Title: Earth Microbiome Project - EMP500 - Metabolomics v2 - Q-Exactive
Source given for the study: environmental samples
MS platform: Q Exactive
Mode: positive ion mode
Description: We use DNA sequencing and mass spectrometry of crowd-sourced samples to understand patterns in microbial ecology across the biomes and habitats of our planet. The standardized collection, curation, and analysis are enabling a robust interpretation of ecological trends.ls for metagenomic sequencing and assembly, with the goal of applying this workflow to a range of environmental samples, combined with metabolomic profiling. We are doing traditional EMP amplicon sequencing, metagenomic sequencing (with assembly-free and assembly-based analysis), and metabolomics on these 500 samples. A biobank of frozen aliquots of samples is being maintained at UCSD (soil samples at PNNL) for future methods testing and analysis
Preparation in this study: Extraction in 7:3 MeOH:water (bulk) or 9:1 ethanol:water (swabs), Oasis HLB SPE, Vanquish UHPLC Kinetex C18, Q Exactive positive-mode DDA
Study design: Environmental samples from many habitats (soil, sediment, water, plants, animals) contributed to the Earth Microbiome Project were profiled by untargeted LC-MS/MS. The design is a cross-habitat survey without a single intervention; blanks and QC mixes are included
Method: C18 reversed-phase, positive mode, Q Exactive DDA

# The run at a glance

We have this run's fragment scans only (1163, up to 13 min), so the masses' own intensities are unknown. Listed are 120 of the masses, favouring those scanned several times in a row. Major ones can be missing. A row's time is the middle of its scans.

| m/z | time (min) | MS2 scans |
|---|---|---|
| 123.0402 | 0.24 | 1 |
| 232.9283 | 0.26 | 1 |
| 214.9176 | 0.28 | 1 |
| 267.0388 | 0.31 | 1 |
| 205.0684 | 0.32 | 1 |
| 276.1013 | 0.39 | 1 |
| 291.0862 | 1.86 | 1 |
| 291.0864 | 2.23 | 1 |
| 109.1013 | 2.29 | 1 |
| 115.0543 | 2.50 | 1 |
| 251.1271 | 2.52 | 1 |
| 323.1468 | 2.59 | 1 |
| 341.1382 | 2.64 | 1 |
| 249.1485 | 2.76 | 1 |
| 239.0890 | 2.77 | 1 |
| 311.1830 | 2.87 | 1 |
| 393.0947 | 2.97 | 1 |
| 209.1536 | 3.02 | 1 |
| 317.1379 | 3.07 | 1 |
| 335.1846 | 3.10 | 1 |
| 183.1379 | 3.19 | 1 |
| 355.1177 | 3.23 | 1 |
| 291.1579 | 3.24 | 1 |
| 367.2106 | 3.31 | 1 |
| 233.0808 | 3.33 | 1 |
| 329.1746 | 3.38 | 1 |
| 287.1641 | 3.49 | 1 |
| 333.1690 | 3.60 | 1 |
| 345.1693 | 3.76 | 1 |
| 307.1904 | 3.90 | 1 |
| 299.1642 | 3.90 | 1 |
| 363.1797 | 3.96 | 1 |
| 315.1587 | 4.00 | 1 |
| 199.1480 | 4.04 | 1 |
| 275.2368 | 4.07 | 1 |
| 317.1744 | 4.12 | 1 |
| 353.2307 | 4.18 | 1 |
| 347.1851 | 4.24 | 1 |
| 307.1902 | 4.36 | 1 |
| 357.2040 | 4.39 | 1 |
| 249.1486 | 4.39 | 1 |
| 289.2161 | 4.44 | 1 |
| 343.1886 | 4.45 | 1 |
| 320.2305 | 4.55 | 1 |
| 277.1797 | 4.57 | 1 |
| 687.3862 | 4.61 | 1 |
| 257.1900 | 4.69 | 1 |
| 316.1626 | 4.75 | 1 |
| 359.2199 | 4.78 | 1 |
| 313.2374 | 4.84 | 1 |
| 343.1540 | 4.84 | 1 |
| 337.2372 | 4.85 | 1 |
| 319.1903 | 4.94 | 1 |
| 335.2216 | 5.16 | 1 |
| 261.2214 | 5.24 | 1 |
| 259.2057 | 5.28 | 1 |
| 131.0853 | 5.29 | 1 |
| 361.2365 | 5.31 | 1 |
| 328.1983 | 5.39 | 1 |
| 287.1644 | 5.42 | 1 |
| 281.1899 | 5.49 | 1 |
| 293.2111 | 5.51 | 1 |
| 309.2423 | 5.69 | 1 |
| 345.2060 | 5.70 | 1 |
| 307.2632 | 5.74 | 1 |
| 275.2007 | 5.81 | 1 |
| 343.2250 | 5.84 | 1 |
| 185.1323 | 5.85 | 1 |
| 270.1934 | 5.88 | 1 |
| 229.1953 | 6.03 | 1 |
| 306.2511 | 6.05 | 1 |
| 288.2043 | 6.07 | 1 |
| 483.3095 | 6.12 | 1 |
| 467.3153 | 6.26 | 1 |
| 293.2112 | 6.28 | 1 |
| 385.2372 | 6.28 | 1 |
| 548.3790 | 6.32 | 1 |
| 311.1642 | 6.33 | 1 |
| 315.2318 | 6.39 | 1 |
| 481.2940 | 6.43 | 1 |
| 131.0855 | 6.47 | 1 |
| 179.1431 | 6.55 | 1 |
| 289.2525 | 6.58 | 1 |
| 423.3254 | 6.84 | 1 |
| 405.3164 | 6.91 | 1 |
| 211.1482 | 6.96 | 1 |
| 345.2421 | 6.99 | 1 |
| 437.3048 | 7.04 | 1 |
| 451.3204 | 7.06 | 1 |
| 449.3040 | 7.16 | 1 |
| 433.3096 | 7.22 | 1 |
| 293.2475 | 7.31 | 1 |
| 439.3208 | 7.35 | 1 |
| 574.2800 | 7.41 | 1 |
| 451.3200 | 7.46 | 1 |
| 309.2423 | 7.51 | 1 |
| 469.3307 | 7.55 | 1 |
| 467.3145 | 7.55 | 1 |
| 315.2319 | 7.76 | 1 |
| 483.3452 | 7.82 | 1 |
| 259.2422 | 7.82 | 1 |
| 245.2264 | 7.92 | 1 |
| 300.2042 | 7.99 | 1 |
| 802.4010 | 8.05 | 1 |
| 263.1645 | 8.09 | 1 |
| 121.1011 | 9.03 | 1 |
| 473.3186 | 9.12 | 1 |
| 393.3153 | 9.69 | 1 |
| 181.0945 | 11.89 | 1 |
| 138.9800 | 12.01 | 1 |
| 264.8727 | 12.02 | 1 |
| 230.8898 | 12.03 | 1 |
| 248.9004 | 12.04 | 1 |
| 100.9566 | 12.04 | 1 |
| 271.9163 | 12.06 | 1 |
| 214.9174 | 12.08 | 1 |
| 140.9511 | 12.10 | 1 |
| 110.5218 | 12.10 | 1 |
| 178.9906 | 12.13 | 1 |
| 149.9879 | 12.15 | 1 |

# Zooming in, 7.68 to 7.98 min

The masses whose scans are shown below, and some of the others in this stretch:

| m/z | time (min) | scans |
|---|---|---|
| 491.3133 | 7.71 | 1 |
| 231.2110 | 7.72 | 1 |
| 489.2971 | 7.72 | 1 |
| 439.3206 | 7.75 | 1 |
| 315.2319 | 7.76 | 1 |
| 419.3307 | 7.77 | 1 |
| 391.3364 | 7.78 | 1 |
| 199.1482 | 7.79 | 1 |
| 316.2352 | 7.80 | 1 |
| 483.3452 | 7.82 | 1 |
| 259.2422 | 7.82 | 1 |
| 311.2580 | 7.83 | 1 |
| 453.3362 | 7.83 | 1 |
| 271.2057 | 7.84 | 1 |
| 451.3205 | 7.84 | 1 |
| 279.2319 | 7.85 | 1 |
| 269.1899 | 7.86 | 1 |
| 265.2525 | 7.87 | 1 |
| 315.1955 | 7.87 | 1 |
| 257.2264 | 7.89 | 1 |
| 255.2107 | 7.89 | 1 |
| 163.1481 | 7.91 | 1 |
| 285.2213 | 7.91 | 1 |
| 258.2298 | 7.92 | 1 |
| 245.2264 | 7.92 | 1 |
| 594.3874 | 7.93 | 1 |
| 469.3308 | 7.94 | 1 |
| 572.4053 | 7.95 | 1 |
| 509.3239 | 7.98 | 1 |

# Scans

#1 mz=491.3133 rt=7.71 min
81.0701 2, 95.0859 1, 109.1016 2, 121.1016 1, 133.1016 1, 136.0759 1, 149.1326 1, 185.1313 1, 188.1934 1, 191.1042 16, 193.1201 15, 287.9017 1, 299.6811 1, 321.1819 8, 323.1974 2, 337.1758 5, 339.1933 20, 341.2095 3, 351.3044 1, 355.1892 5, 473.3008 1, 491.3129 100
Best ion formula, uncertain: C30H44NaO4+.
Peak formulas, by exact mass:
- 81.0701 = C6H9+
- 95.0859 = C7H11+
- 109.1016 = C8H13+
- 149.1326 = C11H17+
- 191.1042 = C10H16NaO2+
- 193.1201 = C10H18NaO2+
- 321.1819 = C20H26NaO2+
- 323.1974 = C20H28NaO2+
- 339.1933 = C20H28NaO3+
- 341.2095 = C20H30NaO3+
- 351.3044 = C26H39+
- 491.3129 = precursor

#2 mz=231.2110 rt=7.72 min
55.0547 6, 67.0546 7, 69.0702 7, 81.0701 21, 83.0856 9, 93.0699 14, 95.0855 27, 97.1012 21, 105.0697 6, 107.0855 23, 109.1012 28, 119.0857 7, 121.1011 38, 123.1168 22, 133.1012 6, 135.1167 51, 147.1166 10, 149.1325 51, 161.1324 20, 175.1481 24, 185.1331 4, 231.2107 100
The ion is C17H27+.
Peak formulas, by exact mass:
- 55.0547 = C4H7+
- 67.0546 = C5H7+
- 69.0702 = C5H9+
- 81.0701 = C6H9+
- 83.0856 = C6H11+
- 93.0699 = C7H9+
- 95.0855 = C7H11+
- 97.1012 = C7H13+
- 105.0697 = C8H9+
- 107.0855 = C8H11+
- 109.1012 = C8H13+
- 119.0857 = C9H11+
- 123.1168 = C9H15+
- 149.1325 = C11H17+ (C6H10 lost)
- 161.1324 = C12H17+ (C5H10 lost)
- 175.1481 = C13H19+ (C4H8 lost)
- 231.2107 = precursor

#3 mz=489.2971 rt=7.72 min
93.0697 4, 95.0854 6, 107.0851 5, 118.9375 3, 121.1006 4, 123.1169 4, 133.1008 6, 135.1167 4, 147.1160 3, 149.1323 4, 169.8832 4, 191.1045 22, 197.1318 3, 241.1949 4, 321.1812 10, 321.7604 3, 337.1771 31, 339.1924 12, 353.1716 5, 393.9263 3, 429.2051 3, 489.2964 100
Best ion formula, uncertain: C30H42NaO4+. This ion alone may not settle the call.
Peak formulas, by exact mass:
- 93.0697 = C7H9+
- 95.0854 = C7H11+
- 107.0851 = C8H11+
- 123.1169 = C9H15+
- 149.1323 = C11H17+
- 191.1045 = C10H16NaO2+
- 197.1318 = C15H17+
- 241.1949 = C18H25+
- 337.1771 = C20H26NaO3+
- 339.1924 = C20H28NaO3+
- 353.1716 = C20H26NaO4+
- 489.2964 = precursor

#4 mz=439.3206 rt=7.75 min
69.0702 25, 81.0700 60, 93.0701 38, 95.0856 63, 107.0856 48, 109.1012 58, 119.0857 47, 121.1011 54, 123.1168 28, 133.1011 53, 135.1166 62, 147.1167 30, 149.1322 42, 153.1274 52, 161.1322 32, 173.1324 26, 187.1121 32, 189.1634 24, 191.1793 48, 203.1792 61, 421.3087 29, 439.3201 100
Level 3: related to the [M+H]+ ion of a known compound, CC(=CCCC(C)C1CCC2(C)C3=CCC4C(C)(C)C(=O)CCC4(C)C3CCC12C)C(=O)O, with -CH4 (-16.0313 Da). 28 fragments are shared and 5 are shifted. So [M+H]+ of C29H42O3. The scaffold is a hypothesis.
Peak formulas, by exact mass:
- 69.0702 = C5H9+
- 81.0700 = C6H9+
- 93.0701 = C7H9+
- 95.0856 = C7H11+
- 107.0856 = C8H11+
- 109.1012 = C8H13+
- 119.0857 = C9H11+
- 123.1168 = C9H15+
- 149.1322 = C11H17+
- 161.1322 = C12H17+
- 189.1634 = C14H21+
- 203.1792 = C15H23+
- 439.3201 = precursor

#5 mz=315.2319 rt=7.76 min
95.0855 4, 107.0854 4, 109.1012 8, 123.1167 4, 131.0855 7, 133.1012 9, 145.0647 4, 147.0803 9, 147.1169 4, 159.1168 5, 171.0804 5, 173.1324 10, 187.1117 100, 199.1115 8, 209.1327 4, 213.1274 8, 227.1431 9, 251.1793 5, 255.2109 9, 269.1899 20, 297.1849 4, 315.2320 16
[M+H]+ of C21H30O2; a weak lead is Methyl dehydroabietate, COC(=O)C1(C)CCCC2(C)c3ccc(C(C)C)cc3CCC12 or something close to it.
Peak formulas, by exact mass:
- 109.1012 = C8H13+
- 123.1167 = C9H15+
- 147.0803 = C10H11O+
- 171.0804 = C12H11O+
- 187.1117 = C13H15O+
- 199.1115 = C14H15O+
- 213.1274 = C15H17O+
- 227.1431 = C16H19O+ (C5H12O lost)
- 251.1793 = C19H23+
- 255.2109 = C19H27+ (C2H4O2 lost)
- 269.1899 = C19H25O+ (C2H6O lost)
- 315.2320 = precursor
Chance of each structure for C21H30O2 [M+H]+:
- Methyl dehydroabietate, COC(=O)C1(C)CCCC2(C)c3ccc(C(C)C)cc3CCC12 0.41
- Cc1cc2c(cc1C(C)C)CCC1C(C)(C(=O)O)CCCC21C 0.03
- none of these 0.56

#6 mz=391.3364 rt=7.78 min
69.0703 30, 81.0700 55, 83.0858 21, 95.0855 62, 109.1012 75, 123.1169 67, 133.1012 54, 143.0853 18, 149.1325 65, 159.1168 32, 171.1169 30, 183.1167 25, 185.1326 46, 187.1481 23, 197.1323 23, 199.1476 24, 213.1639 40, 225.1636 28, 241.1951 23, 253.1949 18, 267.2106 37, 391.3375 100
Best ion formula, uncertain: C29H43+. This ion alone may not settle the call.
Peak formulas, by exact mass:
- 69.0703 = C5H9+
- 81.0700 = C6H9+
- 83.0858 = C6H11+
- 95.0855 = C7H11+
- 109.1012 = C8H13+
- 123.1169 = C9H15+
- 143.0853 = C11H11+
- 149.1325 = C11H17+
- 183.1167 = C14H15+
- 185.1326 = C14H17+
- 187.1481 = C14H19+
- 197.1323 = C15H17+
- 199.1476 = C15H19+
- 213.1639 = C16H21+
- 225.1636 = C17H21+
- 241.1951 = C18H25+
- 253.1949 = C19H25+
- 267.2106 = C20H27+
- 391.3375 = precursor

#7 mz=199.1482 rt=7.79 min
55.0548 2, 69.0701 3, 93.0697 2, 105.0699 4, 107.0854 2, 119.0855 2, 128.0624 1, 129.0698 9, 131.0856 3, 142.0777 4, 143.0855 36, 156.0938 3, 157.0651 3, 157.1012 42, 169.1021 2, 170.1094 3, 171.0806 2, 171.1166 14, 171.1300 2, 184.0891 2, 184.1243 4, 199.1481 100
The ion is C15H19+.
Peak formulas, by exact mass:
- 69.0701 = C5H9+
- 105.0699 = C8H9+ (C7H10 lost)
- 107.0854 = C8H11+ (C7H8 lost)
- 119.0855 = C9H11+ (C6H8 lost)
- 129.0698 = C10H9+ (C5H10 lost)
- 143.0855 = C11H11+ (C4H8 lost)
- 169.1021 = C13H13+ (C2H6 lost)
- 199.1481 = precursor

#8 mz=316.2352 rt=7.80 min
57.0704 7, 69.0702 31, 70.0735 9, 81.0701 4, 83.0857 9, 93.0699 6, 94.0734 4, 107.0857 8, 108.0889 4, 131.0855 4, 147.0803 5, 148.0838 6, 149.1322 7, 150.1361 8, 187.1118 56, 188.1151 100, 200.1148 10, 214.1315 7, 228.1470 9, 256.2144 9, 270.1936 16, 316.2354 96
The ion is C21H31O2+. What was isolated is the M+1 isotope of that ion.

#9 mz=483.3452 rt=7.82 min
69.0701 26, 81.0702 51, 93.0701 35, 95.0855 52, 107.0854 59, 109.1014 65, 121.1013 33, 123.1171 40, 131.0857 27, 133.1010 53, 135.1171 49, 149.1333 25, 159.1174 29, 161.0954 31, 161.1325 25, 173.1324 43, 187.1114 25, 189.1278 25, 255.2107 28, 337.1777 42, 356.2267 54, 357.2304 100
By mass alone: 161.1325 C12H17+, 123.1171 C9H15+, 109.1014 C8H13+, 107.0854 C8H11+, 95.0855 C7H11+, 93.0701 C7H9+, 81.0702 C6H9+, 69.0701 C5H9+. No formula scored well. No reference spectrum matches.

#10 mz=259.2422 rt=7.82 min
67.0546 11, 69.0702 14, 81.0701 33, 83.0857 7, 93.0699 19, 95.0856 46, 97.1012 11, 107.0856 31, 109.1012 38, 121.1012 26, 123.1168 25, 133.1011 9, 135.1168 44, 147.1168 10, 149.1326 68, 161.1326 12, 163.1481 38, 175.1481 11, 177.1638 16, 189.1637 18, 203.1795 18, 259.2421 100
The ion is C19H31+.
Peak formulas, by exact mass:
- 67.0546 = C5H7+
- 69.0702 = C5H9+
- 81.0701 = C6H9+
- 83.0857 = C6H11+
- 93.0699 = C7H9+
- 95.0856 = C7H11+
- 97.1012 = C7H13+
- 107.0856 = C8H11+
- 109.1012 = C8H13+
- 123.1168 = C9H15+
- 149.1326 = C11H17+
- 161.1326 = C12H17+ (C7H14 lost)
- 163.1481 = C12H19+ (C7H12 lost)
- 175.1481 = C13H19+ (C6H12 lost)
- 177.1638 = C13H21+ (C6H10 lost)
- 189.1637 = C14H21+ (C5H10 lost)
- 203.1795 = C15H23+ (C4H8 lost)
- 259.2421 = precursor

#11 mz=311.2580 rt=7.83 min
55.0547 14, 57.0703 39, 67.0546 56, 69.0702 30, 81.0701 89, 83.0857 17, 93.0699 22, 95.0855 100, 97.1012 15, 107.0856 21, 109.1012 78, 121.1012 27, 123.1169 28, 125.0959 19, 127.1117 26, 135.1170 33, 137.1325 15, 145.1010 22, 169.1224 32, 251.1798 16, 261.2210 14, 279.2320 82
The ion is C19H35O3+. Likely class: Fatty Acyls.
Peak formulas, by exact mass:
- 55.0547 = C4H7+
- 57.0703 = C4H9+
- 67.0546 = C5H7+
- 69.0702 = C5H9+
- 81.0701 = C6H9+
- 83.0857 = C6H11+
- 93.0699 = C7H9+
- 95.0855 = C7H11+
- 97.1012 = C7H13+
- 107.0856 = C8H11+
- 109.1012 = C8H13+
- 123.1169 = C9H15+
- 125.0959 = C8H13O+
- 127.1117 = C8H15O+
- 137.1325 = C10H17+
- 169.1224 = C10H17O2+
- 261.2210 = C18H29O+
- 279.2320 = C18H31O2+ (CH4O lost)

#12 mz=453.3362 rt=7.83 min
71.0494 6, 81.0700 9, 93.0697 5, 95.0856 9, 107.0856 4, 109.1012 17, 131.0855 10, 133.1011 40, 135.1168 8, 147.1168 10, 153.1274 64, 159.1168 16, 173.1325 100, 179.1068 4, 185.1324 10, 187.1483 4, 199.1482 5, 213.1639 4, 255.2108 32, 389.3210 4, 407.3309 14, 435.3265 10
The ion is C30H45O3+.
Peak formulas, by exact mass:
- 71.0494 = C4H7O+
- 81.0700 = C6H9+
- 93.0697 = C7H9+
- 95.0856 = C7H11+
- 107.0856 = C8H11+
- 109.1012 = C8H13+
- 153.1274 = C10H17O+
- 179.1068 = C11H15O2+
- 185.1324 = C14H17+
- 199.1482 = C15H19+
- 213.1639 = C16H21+
- 255.2108 = C19H27+
- 389.3210 = C29H41+ (CH2O2 + H2O lost)
- 407.3309 = C29H43O+ (CH2O2 lost)
- 435.3265 = C30H43O2+ (H2O lost)

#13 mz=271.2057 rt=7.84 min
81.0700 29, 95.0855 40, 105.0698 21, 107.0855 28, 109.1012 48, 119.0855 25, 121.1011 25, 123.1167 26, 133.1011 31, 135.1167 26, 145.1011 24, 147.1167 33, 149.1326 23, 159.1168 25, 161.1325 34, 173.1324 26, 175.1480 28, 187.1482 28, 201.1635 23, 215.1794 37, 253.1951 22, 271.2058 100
The ion is C19H27O+.
Peak formulas, by exact mass:
- 81.0700 = C6H9+
- 95.0855 = C7H11+
- 105.0698 = C8H9+
- 107.0855 = C8H11+
- 109.1012 = C8H13+
- 119.0855 = C9H11+
- 123.1167 = C9H15+
- 149.1326 = C11H17+
- 161.1325 = C12H17+
- 175.1480 = C13H19+ (C6H8O lost)
- 187.1482 = C14H19+ (C5H8O lost)
- 201.1635 = C15H21+ (C4H6O lost)
- 215.1794 = C16H23+ (C3H4O lost)
- 253.1951 = C19H25+ (H2O lost)
- 271.2058 = precursor

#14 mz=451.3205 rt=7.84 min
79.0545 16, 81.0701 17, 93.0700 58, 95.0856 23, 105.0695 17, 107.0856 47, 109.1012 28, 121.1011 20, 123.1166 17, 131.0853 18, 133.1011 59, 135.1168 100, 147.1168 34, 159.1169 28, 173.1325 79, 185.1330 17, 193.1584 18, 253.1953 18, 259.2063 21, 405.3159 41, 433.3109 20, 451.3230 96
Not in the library, but it fragments like 3-Hydroxy-11-ursen-28,13-olide (CC1CCC23CCC4(C)C5(C)CCC6C(C)(C)C(O)CCC6(C)C5C=CC4(OC2=O)C3C1C) offset by -4.0313 = -H4. 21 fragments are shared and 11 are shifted. Ion C30H43O3+, neutral C30H42O3. The link is tentative.
Peak formulas, by exact mass:
- 79.0545 = C6H7+
- 81.0701 = C6H9+
- 93.0700 = C7H9+
- 95.0856 = C7H11+
- 105.0695 = C8H9+
- 107.0856 = C8H11+
- 109.1012 = C8H13+
- 123.1166 = C9H15+
- 185.1330 = C14H17+
- 405.3159 = C29H41O+ (CH2O2 lost)
- 433.3109 = C30H41O2+ (H2O lost)
- 451.3230 = precursor

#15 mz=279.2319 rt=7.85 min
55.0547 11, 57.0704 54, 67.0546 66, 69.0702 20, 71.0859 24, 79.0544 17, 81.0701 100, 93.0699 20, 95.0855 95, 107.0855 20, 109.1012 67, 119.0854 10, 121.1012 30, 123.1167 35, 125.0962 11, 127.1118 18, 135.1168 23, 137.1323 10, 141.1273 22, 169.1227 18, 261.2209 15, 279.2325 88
The ion is C18H31O2+.
Peak formulas, by exact mass:
- 55.0547 = C4H7+
- 57.0704 = C4H9+
- 67.0546 = C5H7+
- 69.0702 = C5H9+
- 71.0859 = C5H11+
- 79.0544 = C6H7+
- 81.0701 = C6H9+
- 93.0699 = C7H9+
- 95.0855 = C7H11+
- 107.0855 = C8H11+
- 109.1012 = C8H13+
- 119.0854 = C9H11+
- 123.1167 = C9H15+
- 125.0962 = C8H13O+
- 127.1118 = C8H15O+
- 137.1323 = C10H17+
- 141.1273 = C9H17O+
- 169.1227 = C10H17O2+
- 261.2209 = C18H29O+ (H2O lost)
- 279.2325 = precursor

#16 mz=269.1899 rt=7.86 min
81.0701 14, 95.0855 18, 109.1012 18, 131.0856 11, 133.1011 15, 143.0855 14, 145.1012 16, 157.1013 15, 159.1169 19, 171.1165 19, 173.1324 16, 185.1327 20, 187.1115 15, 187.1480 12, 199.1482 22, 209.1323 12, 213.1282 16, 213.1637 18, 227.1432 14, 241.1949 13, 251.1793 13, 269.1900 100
The ion is C19H25O+.
Peak formulas, by exact mass:
- 81.0701 = C6H9+
- 95.0855 = C7H11+
- 109.1012 = C8H13+
- 143.0855 = C11H11+
- 185.1327 = C14H17+ (C5H8O lost)
- 187.1115 = C13H15O+ (C6H10 lost)
- 187.1480 = C14H19+ (C5H6O lost)
- 199.1482 = C15H19+ (C4H6O lost)
- 209.1323 = C16H17+ (C3H8O lost)
- 213.1282 = C15H17O+ (C4H8 lost)
- 213.1637 = C16H21+ (C3H4O lost)
- 227.1432 = C16H19O+ (C3H6 lost)
- 241.1949 = C18H25+ (CO lost)
- 251.1793 = C19H23+ (H2O lost)
- 269.1900 = precursor

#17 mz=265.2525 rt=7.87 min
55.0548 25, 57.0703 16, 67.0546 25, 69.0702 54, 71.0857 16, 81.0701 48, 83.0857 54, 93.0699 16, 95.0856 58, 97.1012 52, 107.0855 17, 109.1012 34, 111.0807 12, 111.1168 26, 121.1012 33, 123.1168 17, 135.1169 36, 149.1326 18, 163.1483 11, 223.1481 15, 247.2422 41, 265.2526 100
The ion is C18H33O+. Likely class: Fatty Acyls.
Peak formulas, by exact mass:
- 55.0548 = C4H7+
- 57.0703 = C4H9+
- 67.0546 = C5H7+
- 69.0702 = C5H9+
- 71.0857 = C5H11+
- 81.0701 = C6H9+
- 83.0857 = C6H11+
- 93.0699 = C7H9+
- 95.0856 = C7H11+
- 97.1012 = C7H13+
- 107.0855 = C8H11+
- 109.1012 = C8H13+
- 111.0807 = C7H11O+
- 111.1168 = C8H15+
- 123.1168 = C9H15+
- 149.1326 = C11H17+
- 163.1483 = C12H19+
- 247.2422 = C18H31+ (H2O lost)
- 265.2526 = precursor

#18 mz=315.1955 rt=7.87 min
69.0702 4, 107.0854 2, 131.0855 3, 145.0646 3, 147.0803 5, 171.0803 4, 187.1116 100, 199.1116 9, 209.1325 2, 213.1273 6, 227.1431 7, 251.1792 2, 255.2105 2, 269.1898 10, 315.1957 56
[M+H]+, C20H26O3, CC(C)c1ccc2c(c1)C(=O)CC1C(C)(C(=O)O)CCCC21C, 1,4a-dimethyl-9-oxo-7-propan-2-yl-3,4,10,10a-tetrahydro-2H-phenanthrene-1-carboxylic acid [level 2].
Peak formulas, by exact mass:
- 145.0646 = C10H9O+
- 147.0803 = C10H11O+
- 171.0803 = C12H11O+
- 187.1116 = C13H15O+
- 199.1116 = C14H15O+
- 209.1325 = C16H17+
- 213.1273 = C15H17O+
- 227.1431 = C16H19O+ (C4H8O2 lost)
- 251.1792 = C19H23+ (CH2O2 + H2O lost)
- 269.1898 = C19H25O+ (CH2O2 lost)
- 315.1957 = precursor

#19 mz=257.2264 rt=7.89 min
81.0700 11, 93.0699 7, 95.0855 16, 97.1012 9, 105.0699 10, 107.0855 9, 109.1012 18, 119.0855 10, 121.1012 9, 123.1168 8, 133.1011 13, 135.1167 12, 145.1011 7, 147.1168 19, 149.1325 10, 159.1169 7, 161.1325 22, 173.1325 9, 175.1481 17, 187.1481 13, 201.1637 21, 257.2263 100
The ion is C19H29+.
Peak formulas, by exact mass:
- 81.0700 = C6H9+
- 93.0699 = C7H9+
- 95.0855 = C7H11+
- 97.1012 = C7H13+
- 105.0699 = C8H9+
- 107.0855 = C8H11+
- 109.1012 = C8H13+
- 119.0855 = C9H11+
- 123.1168 = C9H15+
- 149.1325 = C11H17+
- 161.1325 = C12H17+ (C7H12 lost)
- 175.1481 = C13H19+ (C6H10 lost)
- 187.1481 = C14H19+ (C5H10 lost)
- 201.1637 = C15H21+ (C4H8 lost)
- 257.2263 = precursor

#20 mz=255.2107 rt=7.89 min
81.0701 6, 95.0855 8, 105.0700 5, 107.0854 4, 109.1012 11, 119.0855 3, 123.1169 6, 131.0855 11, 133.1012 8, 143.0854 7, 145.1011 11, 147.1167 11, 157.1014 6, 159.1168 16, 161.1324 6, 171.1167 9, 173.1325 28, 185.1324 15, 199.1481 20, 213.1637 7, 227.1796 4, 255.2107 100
The ion is C19H27+.
Peak formulas, by exact mass:
- 81.0701 = C6H9+
- 95.0855 = C7H11+
- 105.0700 = C8H9+
- 107.0854 = C8H11+
- 109.1012 = C8H13+
- 119.0855 = C9H11+
- 123.1169 = C9H15+
- 143.0854 = C11H11+
- 161.1324 = C12H17+ (C7H10 lost)
- 185.1324 = C14H17+ (C5H10 lost)
- 199.1481 = C15H19+ (C4H8 lost)
- 213.1637 = C16H21+ (C3H6 lost)
- 227.1796 = C17H23+ (C2H4 lost)
- 255.2107 = precursor

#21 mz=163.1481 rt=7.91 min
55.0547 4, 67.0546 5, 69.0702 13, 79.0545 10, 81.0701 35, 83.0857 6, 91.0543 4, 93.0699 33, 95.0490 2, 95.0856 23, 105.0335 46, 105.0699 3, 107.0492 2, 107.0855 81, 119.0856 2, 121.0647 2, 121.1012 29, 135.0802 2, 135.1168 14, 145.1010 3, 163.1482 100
The ion is C12H19+.
Peak formulas, by exact mass:
- 55.0547 = C4H7+
- 67.0546 = C5H7+ (C7H12 lost)
- 69.0702 = C5H9+ (C7H10 lost)
- 79.0545 = C6H7+ (C6H12 lost)
- 81.0701 = C6H9+ (C6H10 lost)
- 83.0857 = C6H11+ (C6H8 lost)
- 91.0543 = C7H7+ (C5H12 lost)
- 93.0699 = C7H9+ (C5H10 lost)
- 95.0856 = C7H11+ (C5H8 lost)
- 105.0699 = C8H9+ (C4H10 lost)
- 107.0855 = C8H11+ (C4H8 lost)
- 163.1482 = precursor

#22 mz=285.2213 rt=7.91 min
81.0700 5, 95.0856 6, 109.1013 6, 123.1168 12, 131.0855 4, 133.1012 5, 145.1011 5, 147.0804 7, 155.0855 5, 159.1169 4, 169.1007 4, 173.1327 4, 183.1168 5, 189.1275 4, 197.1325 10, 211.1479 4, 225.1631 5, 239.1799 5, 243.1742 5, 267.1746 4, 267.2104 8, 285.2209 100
Ion C20H29O+, likely [M+H]+ of C20H28O; structure open. Likely class: Prenol lipids.
Peak formulas, by exact mass:
- 81.0700 = C6H9+
- 95.0856 = C7H11+
- 109.1013 = C8H13+
- 123.1168 = C9H15+
- 147.0804 = C10H11O+
- 155.0855 = C12H11+
- 169.1007 = C13H13+
- 183.1168 = C14H15+
- 189.1275 = C13H17O+ (C7H12 lost)
- 197.1325 = C15H17+ (C5H12O lost)
- 211.1479 = C16H19+ (C4H10O lost)
- 225.1631 = C17H21+ (C3H8O lost)
- 239.1799 = C18H23+ (C2H6O lost)
- 243.1742 = C17H23O+ (C3H6 lost)
- 267.2104 = C20H27+ (H2O lost)
- 285.2209 = precursor
Chance of each structure for C20H28O [M+H]+:
- 7-Dehydroabietanone, CC(C)c1ccc2c(c1)C(=O)CC1C(C)(C)CCCC21C 0.49
- none of these 0.51

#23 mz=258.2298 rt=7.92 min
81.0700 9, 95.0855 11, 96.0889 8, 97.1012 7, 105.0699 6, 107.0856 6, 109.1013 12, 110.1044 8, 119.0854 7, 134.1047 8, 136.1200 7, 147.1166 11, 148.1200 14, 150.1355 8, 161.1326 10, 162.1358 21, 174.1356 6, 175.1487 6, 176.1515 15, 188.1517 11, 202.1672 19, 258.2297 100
Best ion formula, uncertain: C19H29+. What was isolated is the M+1 isotope of that ion.

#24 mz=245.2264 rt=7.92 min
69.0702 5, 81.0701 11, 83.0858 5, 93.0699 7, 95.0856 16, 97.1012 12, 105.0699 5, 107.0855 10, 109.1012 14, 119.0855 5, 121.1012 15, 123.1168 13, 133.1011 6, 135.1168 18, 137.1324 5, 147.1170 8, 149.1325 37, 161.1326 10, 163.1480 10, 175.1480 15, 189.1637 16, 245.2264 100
The ion is C18H29+. May be an in-source fragment.
Peak formulas, by exact mass:
- 69.0702 = C5H9+
- 81.0701 = C6H9+
- 83.0858 = C6H11+
- 93.0699 = C7H9+
- 95.0856 = C7H11+
- 97.1012 = C7H13+
- 105.0699 = C8H9+
- 107.0855 = C8H11+
- 109.1012 = C8H13+
- 119.0855 = C9H11+
- 123.1168 = C9H15+
- 137.1324 = C10H17+
- 149.1325 = C11H17+ (C7H12 lost)
- 161.1326 = C12H17+ (C6H12 lost)
- 163.1480 = C12H19+ (C6H10 lost)
- 175.1480 = C13H19+ (C5H10 lost)
- 189.1637 = C14H21+ (C4H8 lost)
- 245.2264 = precursor

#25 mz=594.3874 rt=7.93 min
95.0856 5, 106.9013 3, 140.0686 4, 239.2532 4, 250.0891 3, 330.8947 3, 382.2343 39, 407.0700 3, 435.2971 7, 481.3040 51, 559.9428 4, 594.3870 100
Ion C33H53N3NaO5+, likely [M+Na]+ of C33H53N3O5; structure open. This ion alone may not settle the call.
Peak formulas, by exact mass:
- 95.0856 = C7H11+
- 140.0686 = C5H11NNaO2+
- 435.2971 = C26H40N2NaO2+
- 481.3040 = C27H42N2NaO4+
- 594.3870 = precursor

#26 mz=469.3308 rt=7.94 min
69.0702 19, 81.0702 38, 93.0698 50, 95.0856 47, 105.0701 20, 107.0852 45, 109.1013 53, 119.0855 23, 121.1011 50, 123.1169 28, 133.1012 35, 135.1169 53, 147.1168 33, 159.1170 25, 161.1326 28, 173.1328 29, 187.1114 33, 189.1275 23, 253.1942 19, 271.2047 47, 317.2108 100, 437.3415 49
Ion C30H45O4+, likely [M+H]+ of C30H44O4; structure open.
Peak formulas, by exact mass:
- 69.0702 = C5H9+
- 81.0702 = C6H9+
- 93.0698 = C7H9+
- 95.0856 = C7H11+
- 105.0701 = C8H9+
- 107.0852 = C8H11+
- 109.1013 = C8H13+
- 119.0855 = C9H11+
- 123.1169 = C9H15+
- 161.1326 = C12H17+
- 187.1114 = C13H15O+
- 189.1275 = C13H17O+
- 253.1942 = C19H25+
- 271.2047 = C19H27O+
- 317.2108 = C20H29O3+

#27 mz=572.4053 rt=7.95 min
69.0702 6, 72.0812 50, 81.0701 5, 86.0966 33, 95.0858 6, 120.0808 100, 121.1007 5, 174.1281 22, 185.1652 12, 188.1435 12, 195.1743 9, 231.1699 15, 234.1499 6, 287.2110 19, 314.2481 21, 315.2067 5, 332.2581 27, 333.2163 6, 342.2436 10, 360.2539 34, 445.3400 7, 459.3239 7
Comes out with scan 25, and together they fit one molecule, C33H53N3O5, as [M+Na]+ there and [M+H]+ here. The ion is then C33H54N3O5+.
Peak formulas, by exact mass:
- 69.0702 = C5H9+
- 72.0812 = C4H10N+
- 81.0701 = C6H9+
- 86.0966 = C5H12N+
- 95.0858 = C7H11+
- 120.0808 = C8H10N+
- 174.1281 = C12H16N+
- 185.1652 = C10H21N2O+
- 188.1435 = C13H18N+
- 195.1743 = C13H23O+
- 231.1699 = C11H23N2O3+
- 287.2110 = C18H27N2O+
- 314.2481 = C21H32NO+
- 315.2067 = C19H27N2O2+
- 332.2581 = C21H34NO2+
- 333.2163 = C19H29N2O3+
- 342.2436 = C22H32NO2+
- 360.2539 = C22H34NO3+

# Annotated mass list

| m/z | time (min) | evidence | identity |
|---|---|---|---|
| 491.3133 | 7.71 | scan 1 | tentatively C30H44NaO4+ |
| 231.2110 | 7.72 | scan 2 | C17H27+ |
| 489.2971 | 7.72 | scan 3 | tentatively C30H42NaO4+ |
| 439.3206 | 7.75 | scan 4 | probably C29H42O3 [M+H]+ |
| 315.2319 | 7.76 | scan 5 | tentatively Methyl dehydroabietate or an isomer, C21H30O2 [M+H]+ |
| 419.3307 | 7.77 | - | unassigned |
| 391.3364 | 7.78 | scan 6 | tentatively C29H43+ |
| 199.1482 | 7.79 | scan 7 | C15H19+ |
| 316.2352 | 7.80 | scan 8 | perhaps an isotope peak of C21H31O2+ |
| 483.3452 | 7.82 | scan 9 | unassigned |
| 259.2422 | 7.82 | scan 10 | C19H31+ |
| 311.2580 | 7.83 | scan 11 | C19H35O3+ |
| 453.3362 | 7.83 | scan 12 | C30H45O3+ |
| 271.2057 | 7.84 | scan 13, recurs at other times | C19H27O+ (perhaps background, or a peak's tail) |
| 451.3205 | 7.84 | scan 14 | C30H43O3+ |
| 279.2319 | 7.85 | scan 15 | C18H31O2+ |
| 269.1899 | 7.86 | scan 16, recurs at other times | C19H25O+ (perhaps background, or a peak's tail) |
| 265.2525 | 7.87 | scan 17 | C18H33O+ |
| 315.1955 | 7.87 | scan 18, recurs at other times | putatively 1,4a-dimethyl-9-oxo-7-propan-2-yl-3,4,10,10a-tetrahydro-2H-phenanthrene-1-carboxylic acid, C20H26O3 [M+H]+ (perhaps background, or a peak's tail) |
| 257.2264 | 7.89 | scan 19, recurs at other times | C19H29+ (perhaps background, or a peak's tail) |
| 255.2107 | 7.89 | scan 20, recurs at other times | C19H27+ (perhaps background, or a peak's tail) |
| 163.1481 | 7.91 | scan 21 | C12H19+ |
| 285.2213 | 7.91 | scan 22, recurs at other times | probably C20H28O [M+H]+ (perhaps background, or a peak's tail) |
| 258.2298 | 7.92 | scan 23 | perhaps an isotope peak of C19H29+ |
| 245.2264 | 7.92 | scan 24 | C18H29+ |
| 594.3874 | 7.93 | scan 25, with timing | probably [M+Na]+ of the molecule that gives 572.4053 (C33H53N3O5) |
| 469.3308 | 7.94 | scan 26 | probably C30H44O4 [M+H]+ |
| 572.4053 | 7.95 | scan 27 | probably C33H53N3O5 [M+H]+ |
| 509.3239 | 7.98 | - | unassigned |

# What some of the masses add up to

- At 7.95 min, 2 masses probably come from one molecule, C33H53N3O5: 572.4053 [M+H]+ and 594.3874 [M+Na]+.